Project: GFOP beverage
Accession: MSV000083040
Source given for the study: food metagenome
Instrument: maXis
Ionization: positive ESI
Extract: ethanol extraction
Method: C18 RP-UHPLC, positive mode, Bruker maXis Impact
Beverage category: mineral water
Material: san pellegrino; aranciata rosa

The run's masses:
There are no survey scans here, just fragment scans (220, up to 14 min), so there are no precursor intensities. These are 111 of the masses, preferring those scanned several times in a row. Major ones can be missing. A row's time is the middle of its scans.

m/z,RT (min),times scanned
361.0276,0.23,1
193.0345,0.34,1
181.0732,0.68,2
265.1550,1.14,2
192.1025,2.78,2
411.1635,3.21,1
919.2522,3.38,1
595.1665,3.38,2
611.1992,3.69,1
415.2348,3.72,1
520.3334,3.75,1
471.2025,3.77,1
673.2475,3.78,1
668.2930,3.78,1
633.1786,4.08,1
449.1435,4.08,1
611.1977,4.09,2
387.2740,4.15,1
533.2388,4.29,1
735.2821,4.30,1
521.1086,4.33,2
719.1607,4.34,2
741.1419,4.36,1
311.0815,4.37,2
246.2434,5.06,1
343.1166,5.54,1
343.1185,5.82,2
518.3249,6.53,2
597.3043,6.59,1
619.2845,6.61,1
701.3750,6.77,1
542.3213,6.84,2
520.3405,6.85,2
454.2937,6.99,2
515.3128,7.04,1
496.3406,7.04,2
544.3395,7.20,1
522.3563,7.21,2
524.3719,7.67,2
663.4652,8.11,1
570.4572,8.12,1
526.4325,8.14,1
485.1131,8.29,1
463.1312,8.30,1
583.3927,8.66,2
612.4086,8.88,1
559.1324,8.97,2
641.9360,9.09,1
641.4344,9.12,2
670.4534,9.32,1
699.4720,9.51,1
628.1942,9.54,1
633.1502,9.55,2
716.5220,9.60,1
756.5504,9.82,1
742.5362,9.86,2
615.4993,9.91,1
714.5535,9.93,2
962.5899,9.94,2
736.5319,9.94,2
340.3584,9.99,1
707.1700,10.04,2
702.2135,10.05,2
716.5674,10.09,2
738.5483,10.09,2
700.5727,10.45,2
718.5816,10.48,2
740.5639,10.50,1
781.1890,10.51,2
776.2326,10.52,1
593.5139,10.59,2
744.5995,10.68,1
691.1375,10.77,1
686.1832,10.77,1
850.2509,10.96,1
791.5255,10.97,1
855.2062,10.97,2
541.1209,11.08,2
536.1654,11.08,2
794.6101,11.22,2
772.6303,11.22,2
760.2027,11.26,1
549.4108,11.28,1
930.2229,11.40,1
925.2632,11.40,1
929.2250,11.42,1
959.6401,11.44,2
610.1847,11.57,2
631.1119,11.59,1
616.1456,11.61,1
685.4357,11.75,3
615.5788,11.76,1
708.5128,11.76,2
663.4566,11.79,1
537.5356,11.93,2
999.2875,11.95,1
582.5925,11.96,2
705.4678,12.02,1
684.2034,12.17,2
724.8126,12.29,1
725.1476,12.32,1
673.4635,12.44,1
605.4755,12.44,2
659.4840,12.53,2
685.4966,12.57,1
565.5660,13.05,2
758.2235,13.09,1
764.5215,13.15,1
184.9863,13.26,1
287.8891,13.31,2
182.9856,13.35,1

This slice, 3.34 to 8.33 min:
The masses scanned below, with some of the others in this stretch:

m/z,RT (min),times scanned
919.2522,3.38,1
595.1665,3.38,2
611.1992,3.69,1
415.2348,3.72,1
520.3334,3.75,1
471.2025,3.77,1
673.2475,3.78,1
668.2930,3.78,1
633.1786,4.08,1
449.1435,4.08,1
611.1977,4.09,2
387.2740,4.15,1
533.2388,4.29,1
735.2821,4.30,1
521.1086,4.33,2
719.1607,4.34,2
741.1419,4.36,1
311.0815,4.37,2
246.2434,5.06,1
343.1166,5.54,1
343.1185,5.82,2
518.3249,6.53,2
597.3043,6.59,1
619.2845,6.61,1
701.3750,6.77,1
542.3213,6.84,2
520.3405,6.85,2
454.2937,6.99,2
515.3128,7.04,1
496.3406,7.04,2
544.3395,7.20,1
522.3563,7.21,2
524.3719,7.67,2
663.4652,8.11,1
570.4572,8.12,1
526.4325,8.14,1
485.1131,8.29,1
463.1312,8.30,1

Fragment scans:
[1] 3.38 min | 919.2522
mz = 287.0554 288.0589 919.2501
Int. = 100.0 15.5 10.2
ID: Tentatively COc1cc(C=CC(=O)OCC2OC(Oc3cc4c(OC5OC(CO)C(O)C(O)C5O)cc(O)cc4[o+]c3-c3ccc(O)c(O)c3)C(OC3OCC(O)C(O)C3O)C(O)C2O)ccc1O or a related isomer (C42H47O23, [M]+). Likely class: Flavonoids.
Chance of each structure for C42H47O23 [M]+: COc1cc(C=CC(=O)OCC2OC(Oc3cc4c(OC5OC(CO)C(O)C(O)C5O)cc(O)cc4[o+]c3-c3ccc(O)c(O)c3)C(OC3OCC(O)C(O)C3O)C(O)C2O)ccc1O, p=0.14; COc1cc(C=CC(=O)OCC2OC(OCC3OC(Oc4cc5c(O)cc(O)cc5[o+]c4-c4ccc(O)c(O)c4)C(OCC4OC(O)C(O)C4O)C(O)C3O)C(O)C(O)C2O)ccc1O, p=0.08; Cyanidin 3-xylosyl(feruloylglucosyl)galactoside, COc1cc(C=CC(=O)OCC2OC(OCC3OC(Oc4cc5c(O)cc(O)cc5[o+]c4-c4ccc(O)c(O)c4)C(OC4OCC(O)C(O)C4O)C(O)C3O)C(O)C(O)C2O)ccc1O, p=0.07; other, p=0.71
Annotated peaks: m/z 919.2501 precursor; m/z 287.0554 C15H11O6+

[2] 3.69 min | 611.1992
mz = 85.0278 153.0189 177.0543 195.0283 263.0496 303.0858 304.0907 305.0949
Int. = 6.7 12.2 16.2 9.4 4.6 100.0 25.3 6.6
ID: Tentatively Hesperidin, COc1ccc(C2CC(=O)c3c(O)cc(OC4OC(COC5OC(C)C(O)C(O)C5O)C(O)C(O)C4O)cc3O2)cc1O or a related isomer (C28H34O15, [M+H]+). Likely class: Flavonoids.
Annotated peaks: m/z 303.0858 C16H15O6+; m/z 195.0283 C9H7O5+; m/z 177.0543 C10H9O3+; m/z 153.0189 C7H5O4+; m/z 85.0278 C4H5O2+

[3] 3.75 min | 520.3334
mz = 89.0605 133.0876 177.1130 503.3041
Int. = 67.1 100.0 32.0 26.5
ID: The ion is C22H50NO12+. This scan alone may not settle the call.

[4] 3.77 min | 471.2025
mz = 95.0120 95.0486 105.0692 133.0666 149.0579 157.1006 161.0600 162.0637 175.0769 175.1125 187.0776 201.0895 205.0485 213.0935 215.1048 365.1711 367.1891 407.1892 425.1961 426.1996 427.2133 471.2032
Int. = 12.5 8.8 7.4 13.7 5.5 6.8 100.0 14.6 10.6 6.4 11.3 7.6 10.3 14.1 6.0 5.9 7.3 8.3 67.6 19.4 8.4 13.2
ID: [M+H]+ of C26H30O8, probably Limonin, CC1(C)OC2CC(=O)OCC23C1CC(=O)C1(C)C3CCC2(C)C(c3ccoc3)OC(=O)C3OC321. This scan alone may not settle the call.
Chance of each structure for C26H30O8 [M+H]+: Limonin, CC1(C)OC2CC(=O)OCC23C1CC(=O)C1(C)C3CCC2(C)C(c3ccoc3)OC(=O)C3OC321, p=0.76; CC1(C)OC2CCC(=O)OC23C1CC(=O)C1(C)C3CCC2(C)C(c3ccoc3)OC(=O)C3OC321, p=0.03; other, p=0.21
Annotated peaks: m/z 471.2032 precursor; m/z 427.2133 C25H31O6+ (CO2 lost); m/z 425.1961 C25H29O6+ (CH2O2 lost); m/z 175.1125 C12H15O+; m/z 161.0600 C10H9O2+; m/z 157.1006 C12H13+; m/z 105.0692 C8H9+; m/z 95.0486 C6H7O+; m/z 95.0120 C5H3O2+

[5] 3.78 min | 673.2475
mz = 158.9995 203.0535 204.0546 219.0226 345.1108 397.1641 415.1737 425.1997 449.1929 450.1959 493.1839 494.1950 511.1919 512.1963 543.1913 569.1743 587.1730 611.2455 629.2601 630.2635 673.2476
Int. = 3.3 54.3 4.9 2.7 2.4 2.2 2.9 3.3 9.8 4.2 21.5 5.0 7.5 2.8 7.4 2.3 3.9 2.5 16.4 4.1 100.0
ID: Tentatively CC1(C)OC2CC(=O)OCC23C1CC(=O)C1(C)C3CCC(C)(C(OC2OC(CO)C(O)C(O)C2O)c2ccoc2)C12OC2C(=O)O or a related isomer (C32H42O14, [M+Na]+). Likely class: Prenol lipids.
Annotated peaks: m/z 673.2476 precursor; m/z 629.2601 C31H42NaO12+ (CO2 lost); m/z 611.2455 C31H40NaO11+ (CH2O3 lost); m/z 587.1730 C27H32NaO13+ (C5H10O lost); m/z 493.1839 C26H30NaO8+ (C6H12O6 lost); m/z 449.1929 C25H30NaO6+; m/z 425.1997 C16H34NaO11+; m/z 415.1737 C21H28NaO7+; m/z 345.1108 C20H18NaO4+; m/z 203.0535 C6H12NaO6+

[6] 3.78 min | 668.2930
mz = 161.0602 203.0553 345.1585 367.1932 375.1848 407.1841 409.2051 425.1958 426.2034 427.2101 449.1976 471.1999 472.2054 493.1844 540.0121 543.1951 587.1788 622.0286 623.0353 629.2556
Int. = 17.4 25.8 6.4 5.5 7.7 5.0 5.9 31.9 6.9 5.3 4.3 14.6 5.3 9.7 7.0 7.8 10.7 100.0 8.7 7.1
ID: Appears at about the same time as scan 5, and together they fit one molecule, C32H42O14, as [M+Na]+ there and [M+NH4]+ here. The ion is then C32H46NO14+.

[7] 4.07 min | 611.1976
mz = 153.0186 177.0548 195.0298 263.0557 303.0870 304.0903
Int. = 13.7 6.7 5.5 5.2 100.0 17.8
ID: Tentatively Hesperidin, COc1ccc(C2CC(=O)c3c(O)cc(OC4OC(COC5OC(C)C(O)C(O)C5O)C(O)C(O)C4O)cc3O2)cc1O or a related isomer (C28H34O15, [M+H]+). Likely class: Flavonoids.
Annotated peaks: m/z 303.0870 C16H15O6+; m/z 263.0557 C13H11O6+; m/z 195.0298 C9H7O5+; m/z 177.0548 C10H9O3+; m/z 153.0186 C7H5O4+

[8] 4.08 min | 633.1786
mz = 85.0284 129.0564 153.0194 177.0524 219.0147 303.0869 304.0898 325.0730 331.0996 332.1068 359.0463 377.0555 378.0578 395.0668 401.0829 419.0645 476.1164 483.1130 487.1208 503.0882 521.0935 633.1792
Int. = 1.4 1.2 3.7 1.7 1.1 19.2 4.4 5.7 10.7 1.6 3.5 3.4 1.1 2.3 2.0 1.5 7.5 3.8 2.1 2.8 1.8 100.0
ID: Appears at about the same time as scan 7, and the two masses fit one molecule, C28H34O15, as [M+H]+ there and [M+Na]+ here. Going by this scan only: [M+Na]+ of C28H34O15; probably Neohesperidin, COc1ccc(C2CC(=O)c3c(O)cc(OC4OC(CO)C(O)C(O)C4OC4OC(C)C(O)C(O)C4O)cc3O2)cc1O or a near isomer. Likely class: Flavonoids.
Chance of each structure for C28H34O15 [M+Na]+: Neohesperidin, COc1ccc(C2CC(=O)c3c(O)cc(OC4OC(CO)C(O)C(O)C4OC4OC(C)C(O)C(O)C4O)cc3O2)cc1O, p=0.10; Hesperidin, COc1ccc(C2CC(=O)c3c(O)cc(OC4OC(COC5OC(C)C(O)C(O)C5O)C(O)C(O)C4O)cc3O2)cc1O, p=0.06; COc1cc(C2CC(=O)c3c(O)cc(OC4OC(CO)C(O)C(O)C4OC4OC(C)C(O)C(O)C4O)cc3O2)ccc1O, p=0.06; COc1ccc(C=CC(=O)c2c(O)cc(OC3OC(CO)C(O)C(O)C3OC3OC(C)C(O)C(O)C3O)cc2O)cc1O, p=0.06; Clematin, COc1cc(C2CC(=O)c3c(O)cc(OC4OC(COC5OC(C)C(O)C(O)C5O)C(O)C(O)C4O)cc3O2)ccc1O, p=0.04; other, p=0.68
Annotated peaks: m/z 633.1792 precursor; m/z 487.1208 C22H24NaO11+ (C6H10O4 lost); m/z 359.0463 C10H15O14+; m/z 331.0996 C12H20NaO9+; m/z 303.0869 C16H15O6+; m/z 219.0147 C7H7O8+; m/z 177.0524 C8H10NaO3+; m/z 153.0194 C7H5O4+; m/z 85.0284 C4H5O2+

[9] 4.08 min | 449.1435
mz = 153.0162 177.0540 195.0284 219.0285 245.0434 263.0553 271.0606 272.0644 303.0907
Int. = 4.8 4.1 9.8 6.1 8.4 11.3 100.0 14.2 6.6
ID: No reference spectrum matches. Ranked ion formulas (unconfirmed): C21H22N4NaO6+ 0.12.

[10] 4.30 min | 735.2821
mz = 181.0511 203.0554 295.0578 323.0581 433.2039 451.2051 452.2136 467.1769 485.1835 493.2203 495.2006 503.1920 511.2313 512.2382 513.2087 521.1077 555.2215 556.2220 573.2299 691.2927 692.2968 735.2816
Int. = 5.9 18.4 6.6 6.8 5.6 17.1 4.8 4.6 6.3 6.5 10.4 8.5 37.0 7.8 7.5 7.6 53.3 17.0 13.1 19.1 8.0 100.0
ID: Tentatively Nomilinic acid glycoside, CC(=O)OC(CC(=O)O)C1(C)C(C(C)(C)O)CC(=O)C2(C)C1CCC(C)(C(OC1OC(CO)C(O)C(O)C1O)c1ccoc1)C21OC1C(=O)O or a related isomer (C34H48O16, [M+Na]+).
Chance of each structure for C34H48O16 [M+Na]+: Nomilinic acid glycoside, CC(=O)OC(CC(=O)O)C1(C)C(C(C)(C)O)CC(=O)C2(C)C1CCC(C)(C(OC1OC(CO)C(O)C(O)C1O)c1ccoc1)C21OC1C(=O)O, p=0.15; other, p=0.85
Annotated peaks: m/z 735.2816 precursor; m/z 691.2927 C33H48NaO14+ (CO2 lost); m/z 573.2299 C28H38NaO11+ (C6H10O5 lost); m/z 555.2215 C28H36NaO10+ (C6H12O6 lost); m/z 513.2087 C26H34NaO9+; m/z 512.2382 C27H37NaO8+•; m/z 511.2313 C27H36NaO8+; m/z 495.2006 C26H32NaO8+; m/z 493.2203 C27H34NaO7+; m/z 467.1769 C19H31O13+; m/z 433.2039 C18H34NaO10+; m/z 323.0581 C9H16NaO11+; m/z 295.0578 C15H12NaO5+; m/z 203.0554 C8H11O6+

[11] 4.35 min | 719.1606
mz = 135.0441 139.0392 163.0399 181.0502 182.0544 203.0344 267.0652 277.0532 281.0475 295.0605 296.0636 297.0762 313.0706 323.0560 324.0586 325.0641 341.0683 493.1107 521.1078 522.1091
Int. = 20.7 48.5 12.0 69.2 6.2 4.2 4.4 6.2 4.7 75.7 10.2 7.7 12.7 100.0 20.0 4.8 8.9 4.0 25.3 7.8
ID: Level 2: Salvianolic acid B | C36H30O16 | [M+H]+ | O=C(C=Cc1ccc(O)c2c1C(C(=O)OC(Cc1ccc(O)c(O)c1)C(=O)O)C(c1ccc(O)c(O)c1)O2)OC(Cc1ccc(O)c(O)c1)C(=O)O. Compound class: Phenylpropanoids and polyketides > 2-arylbenzofuran flavonoids.
Annotated peaks: m/z 521.1078 C27H21O11+ (C9H10O5 lost); m/z 323.0560 C18H11O6+; m/z 313.0706 C17H13O6+; m/z 297.0762 C17H13O5+; m/z 295.0605 C17H11O5+; m/z 267.0652 C16H11O4+; m/z 203.0344 C11H7O4+; m/z 181.0502 C9H9O4+; m/z 163.0399 C9H7O3+ caffeoyl acylium; m/z 139.0392 C7H7O3+; m/z 135.0441 C8H7O2+

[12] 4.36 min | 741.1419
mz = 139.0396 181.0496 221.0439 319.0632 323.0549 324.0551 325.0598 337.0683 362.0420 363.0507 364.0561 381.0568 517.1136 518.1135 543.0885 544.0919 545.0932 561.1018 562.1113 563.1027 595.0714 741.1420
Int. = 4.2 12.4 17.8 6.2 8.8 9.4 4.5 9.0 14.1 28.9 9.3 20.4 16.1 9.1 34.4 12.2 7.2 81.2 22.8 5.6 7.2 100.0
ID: Elutes with scan 11, and together they fit one molecule, C36H30O16, as [M+H]+ there and [M+Na]+ here. [M+Na]+ of C36H30O16; probably Salvianolic acid B, O=C(C=Cc1ccc(O)c2c1C(C(=O)OC(Cc1ccc(O)c(O)c1)C(=O)O)C(c1ccc(O)c(O)c1)O2)OC(Cc1ccc(O)c(O)c1)C(=O)O or a near isomer. Likely class: 2-arylbenzofuran flavonoids.
Chance of each structure for C36H30O16 [M+Na]+: Salvianolic acid B, O=C(C=Cc1ccc(O)c2c1C(C(=O)OC(Cc1ccc(O)c(O)c1)C(=O)O)C(c1ccc(O)c(O)c1)O2)OC(Cc1ccc(O)c(O)c1)C(=O)O, p=0.39; O=C(C=Cc1cc(O)c2c(c1)C(C(=O)OC(Cc1ccc(O)c(O)c1)C(=O)O)C(c1ccc(O)c(O)c1)O2)OC(Cc1ccc(O)c(O)c1)C(=O)O, p=0.09; Rabdosiin, O=C(OC(Cc1ccc(O)c(O)c1)C(=O)O)C1=Cc2cc(O)c(O)cc2C(c2ccc(O)c(O)c2)C1C(=O)OC(Cc1ccc(O)c(O)c1)C(=O)O, p=0.05; Salvianolic acid E, O=C(C=Cc1ccc(O)c(O)c1C(=Cc1ccc(O)c(O)c1)C(=O)OC(Cc1ccc(O)c(O)c1)C(=O)O)OC(Cc1ccc(O)c(O)c1)C(=O)O, p=0.05; other, p=0.42
Annotated peaks: m/z 543.0885 C27H20NaO11+ (C9H10O5 lost); m/z 363.0507 C20H11O7+; m/z 337.0683 C17H14NaO6+; m/z 323.0549 C18H11O6+; m/z 319.0632 C10H16NaO10+; m/z 181.0496 C9H9O4+; m/z 139.0396 C7H7O3+

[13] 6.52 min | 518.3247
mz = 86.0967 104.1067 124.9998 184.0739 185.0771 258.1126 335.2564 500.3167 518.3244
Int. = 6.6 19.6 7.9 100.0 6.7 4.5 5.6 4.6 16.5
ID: [M+H]+ of LPC 18:3, C26H48NO7P (rule-based lipid annotation).
Annotated peaks: m/z 518.3244 precursor; m/z 500.3167 C26H47NO6P+ (H2O lost); m/z 258.1126 C15H16NO3+; m/z 184.0739 C5H15NO4P+; m/z 124.9998 C2H6O4P+; m/z 104.1067 C5H14NO+; m/z 86.0967 C5H12N+

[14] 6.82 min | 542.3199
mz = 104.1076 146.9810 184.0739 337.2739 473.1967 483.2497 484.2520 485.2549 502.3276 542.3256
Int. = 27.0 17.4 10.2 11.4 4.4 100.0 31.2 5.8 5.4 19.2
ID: Likely the lipid LPC 18:2 (C26H50NO7P, [M+Na]+). This ion alone may not settle the call.
Annotated peaks: m/z 542.3256 precursor; m/z 483.2497 C23H41NaO7P+ (C3H9N lost); m/z 337.2739 C21H37O3+; m/z 104.1076 C5H14NO+

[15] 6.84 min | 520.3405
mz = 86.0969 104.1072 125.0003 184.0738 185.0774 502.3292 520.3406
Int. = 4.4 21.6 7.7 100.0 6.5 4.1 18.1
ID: Elutes with scan 14, and the two masses fit one molecule, C26H50NO7P, as [M+Na]+ there and [M+H]+ here. [M+H]+ of LPC 18:2, C26H50NO7P (rule-based lipid annotation). The chain is known only by its carbons and double bonds.
Annotated peaks: m/z 520.3406 precursor; m/z 502.3292 C26H49NO6P+ (H2O lost); m/z 184.0738 C5H15NO4P+; m/z 125.0003 C2H6O4P+; m/z 104.1072 C5H14NO+; m/z 86.0969 C5H12N+

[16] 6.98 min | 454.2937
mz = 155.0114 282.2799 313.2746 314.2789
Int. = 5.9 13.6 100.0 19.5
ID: LPE 16:0, C21H44NO7P, [M+H]+; lysophosphatidylethanolamine by its class-specific fragments.
Annotated peaks: m/z 313.2746 C19H37O3+ (C2H8NO4P lost); m/z 282.2799 C18H36NO+ (C3H9O6P lost); m/z 155.0114 C3H8O5P+

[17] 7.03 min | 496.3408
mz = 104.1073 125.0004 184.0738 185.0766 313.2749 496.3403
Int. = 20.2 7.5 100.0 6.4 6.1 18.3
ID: lysophosphatidylcholine; LPC 16:0; C24H50NO7P; [M+H]+. Branching and the place of the chain on the backbone are not determined.
Annotated peaks: m/z 496.3403 precursor; m/z 313.2749 C19H37O3+ (C5H14NO4P lost); m/z 184.0738 C5H15NO4P+; m/z 125.0004 C2H6O4P+; m/z 104.1073 C5H14NO+

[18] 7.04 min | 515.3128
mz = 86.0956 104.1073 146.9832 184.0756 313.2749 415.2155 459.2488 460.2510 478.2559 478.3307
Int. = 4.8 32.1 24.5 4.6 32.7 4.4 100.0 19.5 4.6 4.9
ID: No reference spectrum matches. No formula scored well. Losses from the precursor: C4H8 to 459.2488. Small ions: 104.1073 C5H14NO+. Commonly read as 104.1073 (choline), though other structures fit.

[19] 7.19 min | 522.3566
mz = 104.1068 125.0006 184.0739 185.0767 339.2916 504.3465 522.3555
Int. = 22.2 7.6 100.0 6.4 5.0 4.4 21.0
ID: Fragments are those of a lysophosphatidylcholine. Mass fits LPC 18:1, C26H52NO7P, as [M+H]+.
Annotated peaks: m/z 522.3555 precursor; m/z 504.3465 C26H51NO6P+ (H2O lost); m/z 339.2916 C21H39O3+ (C5H14NO4P lost); m/z 184.0739 C5H15NO4P+; m/z 125.0006 C2H6O4P+; m/z 104.1068 C5H14NO+

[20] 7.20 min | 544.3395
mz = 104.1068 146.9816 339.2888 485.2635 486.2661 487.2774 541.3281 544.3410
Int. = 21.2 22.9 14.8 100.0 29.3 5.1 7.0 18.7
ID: Appears at about the same time as scan 19, and together they fit one molecule, C26H52NO7P, as [M+H]+ there and [M+Na]+ here. That would make the ion C26H52NNaO7P+.
Annotated peaks: m/z 544.3410 precursor; m/z 485.2635 C23H43NaO7P+ (C3H9N lost); m/z 146.9816 C2H5NaO4P+; m/z 104.1068 C5H14NO+

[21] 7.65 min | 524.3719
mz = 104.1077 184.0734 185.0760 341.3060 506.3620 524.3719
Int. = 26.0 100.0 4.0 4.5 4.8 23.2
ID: lysophosphatidylcholine; LPC 18:0; C26H54NO7P; [M+H]+. The spectrum gives chain length, not branching or attachment site.
Annotated peaks: m/z 524.3719 precursor; m/z 506.3620 C26H53NO6P+ (H2O lost); m/z 341.3060 C21H41O3+ (C5H14NO4P lost); m/z 184.0734 C5H15NO4P+; m/z 104.1077 C5H14NO+

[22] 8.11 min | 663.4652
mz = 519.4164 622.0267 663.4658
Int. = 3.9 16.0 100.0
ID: Best ion formula, uncertain: C33H68NaO11+. This ion alone may not settle the call.

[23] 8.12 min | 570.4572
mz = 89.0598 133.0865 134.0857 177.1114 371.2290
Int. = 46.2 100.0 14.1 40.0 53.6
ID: C29H64NO9+; most likely C29H60O9 as [M+NH4]+. No structure assigned. Likely class: Organooxygen compounds.
Chance of each structure for C29H60O9 [M+NH4]+: CCCCCCCCCCCC(C)OCCOCCOCCOCCOCCOCCOCCOCCO, p=0.26; CCCCCCCCCCCCCOCCOCCOCCOCCOCCOCCOCCOCCO, p=0.14; CCCCCCCCCCC(CC)OCCOCCOCCOCCOCCOCCOCCOCCO (in silico), p=0.04; CCCCCCC(CCCCCC)OCCOCCOCCOCCOCCOCCOCCOCCO (in silico), p=0.03; other, p=0.53
Annotated peaks: m/z 371.2290 C16H35O9+ (C13H29N lost); m/z 133.0865 C6H13O3+; m/z 89.0598 C4H9O2+

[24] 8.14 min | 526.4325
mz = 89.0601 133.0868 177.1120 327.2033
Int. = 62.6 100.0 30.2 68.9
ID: C27H60NO8+; most likely C27H56O8 as [M+NH4]+. No structure assigned. Likely class: Organooxygen compounds.
Chance of each structure for C27H56O8 [M+NH4]+: CCCCCCCCCCCCCOCCOCCOCCOCCOCCOCCOCCO, p=0.19; CCCCCCCCCCCC(C)OCCOCCOCCOCCOCCOCCOCCO (in silico), p=0.10; other, p=0.71
Annotated peaks: m/z 327.2033 C14H31O8+ (C13H29N lost)

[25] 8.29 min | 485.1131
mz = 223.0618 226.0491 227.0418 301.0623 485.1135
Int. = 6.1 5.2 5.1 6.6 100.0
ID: The ion is C23H21F3N2NaO3S+. This ion alone may not settle the call.
Annotated peaks: m/z 485.1135 precursor; m/z 227.0418 C13H5F2N2+; m/z 226.0491 C6H12F3NNaOS+

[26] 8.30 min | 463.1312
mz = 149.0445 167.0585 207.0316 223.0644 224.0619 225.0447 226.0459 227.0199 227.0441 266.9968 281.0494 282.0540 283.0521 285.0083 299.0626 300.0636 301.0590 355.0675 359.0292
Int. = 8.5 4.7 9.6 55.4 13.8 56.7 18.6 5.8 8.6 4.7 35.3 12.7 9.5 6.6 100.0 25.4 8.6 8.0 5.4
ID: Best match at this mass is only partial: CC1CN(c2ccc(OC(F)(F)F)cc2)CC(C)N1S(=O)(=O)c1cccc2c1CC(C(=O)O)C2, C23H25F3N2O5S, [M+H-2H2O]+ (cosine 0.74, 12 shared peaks). No formula scored well.

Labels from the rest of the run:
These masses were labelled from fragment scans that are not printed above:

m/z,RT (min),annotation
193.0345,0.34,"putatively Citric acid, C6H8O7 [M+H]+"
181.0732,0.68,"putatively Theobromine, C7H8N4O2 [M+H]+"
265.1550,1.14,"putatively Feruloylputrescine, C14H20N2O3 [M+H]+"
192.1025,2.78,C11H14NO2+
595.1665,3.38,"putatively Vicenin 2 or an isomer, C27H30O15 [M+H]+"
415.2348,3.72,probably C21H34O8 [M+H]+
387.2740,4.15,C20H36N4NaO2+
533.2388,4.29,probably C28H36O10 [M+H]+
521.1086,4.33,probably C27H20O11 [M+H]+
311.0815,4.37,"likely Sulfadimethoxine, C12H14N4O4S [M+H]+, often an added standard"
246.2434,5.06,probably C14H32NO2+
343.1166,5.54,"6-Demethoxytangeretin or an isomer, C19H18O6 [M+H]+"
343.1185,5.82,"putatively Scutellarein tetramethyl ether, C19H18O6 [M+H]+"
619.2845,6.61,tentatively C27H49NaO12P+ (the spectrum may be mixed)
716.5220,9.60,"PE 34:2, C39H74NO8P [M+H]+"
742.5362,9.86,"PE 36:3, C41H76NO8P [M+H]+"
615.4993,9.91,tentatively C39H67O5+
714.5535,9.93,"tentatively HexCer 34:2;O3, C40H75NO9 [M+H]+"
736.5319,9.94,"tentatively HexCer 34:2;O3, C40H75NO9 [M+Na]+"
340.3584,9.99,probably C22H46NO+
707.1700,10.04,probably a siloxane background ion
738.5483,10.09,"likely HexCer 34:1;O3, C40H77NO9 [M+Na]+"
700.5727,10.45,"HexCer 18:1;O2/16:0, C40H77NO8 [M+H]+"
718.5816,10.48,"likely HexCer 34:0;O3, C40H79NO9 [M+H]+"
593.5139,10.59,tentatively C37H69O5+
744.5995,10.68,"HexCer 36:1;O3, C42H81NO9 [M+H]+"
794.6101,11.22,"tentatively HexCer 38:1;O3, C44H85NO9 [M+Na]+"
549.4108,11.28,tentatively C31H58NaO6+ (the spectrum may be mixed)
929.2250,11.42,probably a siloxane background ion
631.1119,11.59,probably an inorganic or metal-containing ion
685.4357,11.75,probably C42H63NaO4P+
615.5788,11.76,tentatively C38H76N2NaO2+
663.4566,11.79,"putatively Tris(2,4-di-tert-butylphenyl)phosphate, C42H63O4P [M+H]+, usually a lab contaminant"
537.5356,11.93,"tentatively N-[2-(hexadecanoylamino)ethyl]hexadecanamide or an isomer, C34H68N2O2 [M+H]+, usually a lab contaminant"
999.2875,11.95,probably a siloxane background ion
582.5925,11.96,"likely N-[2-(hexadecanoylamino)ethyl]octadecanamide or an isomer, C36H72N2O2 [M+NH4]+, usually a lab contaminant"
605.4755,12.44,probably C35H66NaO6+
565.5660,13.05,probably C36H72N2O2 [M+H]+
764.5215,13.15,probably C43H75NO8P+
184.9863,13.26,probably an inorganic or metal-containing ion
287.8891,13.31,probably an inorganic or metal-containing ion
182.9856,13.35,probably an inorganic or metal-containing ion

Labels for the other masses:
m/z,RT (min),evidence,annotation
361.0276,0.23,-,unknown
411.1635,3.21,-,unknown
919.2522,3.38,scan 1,"tentatively COc1cc(C=CC(=O)OCC2OC(Oc3cc4c(OC5OC(CO)C(O)C(O)C5O)cc(O)cc4[o+]c3-c3ccc(O)c(O)c3)C(OC3OCC(O)C(O)C3O)C(O)C2O)ccc1O or an isomer, C42H47O23 [M]+"
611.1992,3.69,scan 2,"tentatively Hesperidin or an isomer, C28H34O15 [M+H]+"
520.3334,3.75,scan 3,probably C22H50NO12+
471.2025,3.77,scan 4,"likely Limonin, C26H30O8 [M+H]+"
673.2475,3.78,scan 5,"tentatively CC1(C)OC2CC(=O)OCC23C1CC(=O)C1(C)C3CCC(C)(C(OC2OC(CO)C(O)C(O)C2O)c2ccoc2)C12OC2C(=O)O or an isomer, C32H42O14 [M+Na]+"
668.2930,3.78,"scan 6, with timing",probably [M+NH4]+ of the molecule that gives 673.2475 (C32H42O14)
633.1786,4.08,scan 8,"likely Neohesperidin or an isomer, C28H34O15 [M+Na]+"
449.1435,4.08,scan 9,unknown
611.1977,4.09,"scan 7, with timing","tentatively Hesperidin or an isomer, C28H34O15 [M+H]+, though it may just be [M+H]+ of the molecule that gives 633.1786 (likely Neohesperidin or an isomer)"
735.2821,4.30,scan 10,"tentatively Nomilinic acid glycoside or an isomer, C34H48O16 [M+Na]+"
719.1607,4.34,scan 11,"putatively Salvianolic acid B, C36H30O16 [M+H]+"
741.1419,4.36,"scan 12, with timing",probably [M+Na]+ of the molecule that gives 719.1607 (putatively Salvianolic acid B)
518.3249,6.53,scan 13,"LPC 18:3, C26H48NO7P [M+H]+"
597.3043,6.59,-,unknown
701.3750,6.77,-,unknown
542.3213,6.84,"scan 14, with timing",probably [M+Na]+ of the molecule that gives 520.3405 (LPC 18:2)
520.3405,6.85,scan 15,"LPC 18:2, C26H50NO7P [M+H]+"
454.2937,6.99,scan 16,"LPE 16:0, C21H44NO7P [M+H]+"
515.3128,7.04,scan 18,unknown
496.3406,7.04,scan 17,"LPC 16:0, C24H50NO7P [M+H]+"
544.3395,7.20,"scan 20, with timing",probably [M+Na]+ of the molecule that gives 522.3563 (LPC 18:1)
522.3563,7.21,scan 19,"LPC 18:1, C26H52NO7P [M+H]+"
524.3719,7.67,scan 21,"LPC 18:0, C26H54NO7P [M+H]+"
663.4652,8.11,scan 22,tentatively C33H68NaO11+
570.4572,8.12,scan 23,probably C29H60O9 [M+NH4]+
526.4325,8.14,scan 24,probably C27H56O8 [M+NH4]+
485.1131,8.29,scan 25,probably C23H21F3N2NaO3S+
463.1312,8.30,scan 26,unknown
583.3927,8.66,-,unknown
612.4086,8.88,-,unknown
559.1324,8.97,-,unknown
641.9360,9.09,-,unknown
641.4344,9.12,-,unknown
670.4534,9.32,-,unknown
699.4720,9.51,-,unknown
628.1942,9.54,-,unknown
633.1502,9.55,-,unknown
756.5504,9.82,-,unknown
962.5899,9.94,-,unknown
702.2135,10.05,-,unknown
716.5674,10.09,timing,probably [M+H]+ of the molecule that gives 738.5483 (likely HexCer 34:1;O3)
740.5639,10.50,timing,probably [M+Na]+ of the molecule that gives 718.5816 (likely HexCer 34:0;O3)
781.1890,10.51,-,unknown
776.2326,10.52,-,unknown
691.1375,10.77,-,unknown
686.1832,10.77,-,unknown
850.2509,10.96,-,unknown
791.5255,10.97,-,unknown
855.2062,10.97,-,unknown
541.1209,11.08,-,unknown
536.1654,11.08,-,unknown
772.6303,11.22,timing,probably [M+H]+ of the molecule that gives 794.6101 (tentatively HexCer 38:1;O3)
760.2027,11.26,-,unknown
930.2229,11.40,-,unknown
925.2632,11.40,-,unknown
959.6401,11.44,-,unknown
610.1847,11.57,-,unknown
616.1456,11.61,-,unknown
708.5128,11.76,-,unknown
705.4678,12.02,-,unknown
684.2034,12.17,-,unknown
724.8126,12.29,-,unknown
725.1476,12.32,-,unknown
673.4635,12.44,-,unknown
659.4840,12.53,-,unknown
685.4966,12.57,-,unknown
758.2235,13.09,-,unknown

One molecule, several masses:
- At 3.78 min, 2 masses probably come from one molecule, tentatively CC1(C)OC2CC(=O)OCC23C1CC(=O)C1(C)C3CCC(C)(C(OC2OC(CO)C(O)C(O)C2O)c2ccoc2)C12OC2C(=O)O or an isomer (C32H42O14): 673.2475 [M+Na]+ and 668.2930 [M+NH4]+.
- At 4.34 min, 2 masses probably come from one molecule, putatively Salvianolic acid B (C36H30O16): 719.1607 [M+H]+ and 741.1419 [M+Na]+.
- At 6.85 min, 2 masses probably come from one molecule, LPC 18:2 (C26H50NO7P): 520.3405 [M+H]+ and 542.3213 [M+Na]+.
- At 7.21 min, 2 masses probably come from one molecule, LPC 18:1 (C26H52NO7P): 522.3563 [M+H]+ and 544.3395 [M+Na]+.
- At 10.09 min, 2 masses probably come from one molecule, likely HexCer 34:1;O3 (C40H77NO9): 738.5483 [M+Na]+ and 716.5674 [M+H]+.
- At 10.48 min, 2 masses probably come from one molecule, likely HexCer 34:0;O3 (C40H79NO9): 718.5816 [M+H]+ and 740.5639 [M+Na]+.
- At 11.22 min, 2 masses probably come from one molecule, tentatively HexCer 38:1;O3 (C44H85NO9): 794.6101 [M+Na]+ and 772.6303 [M+H]+.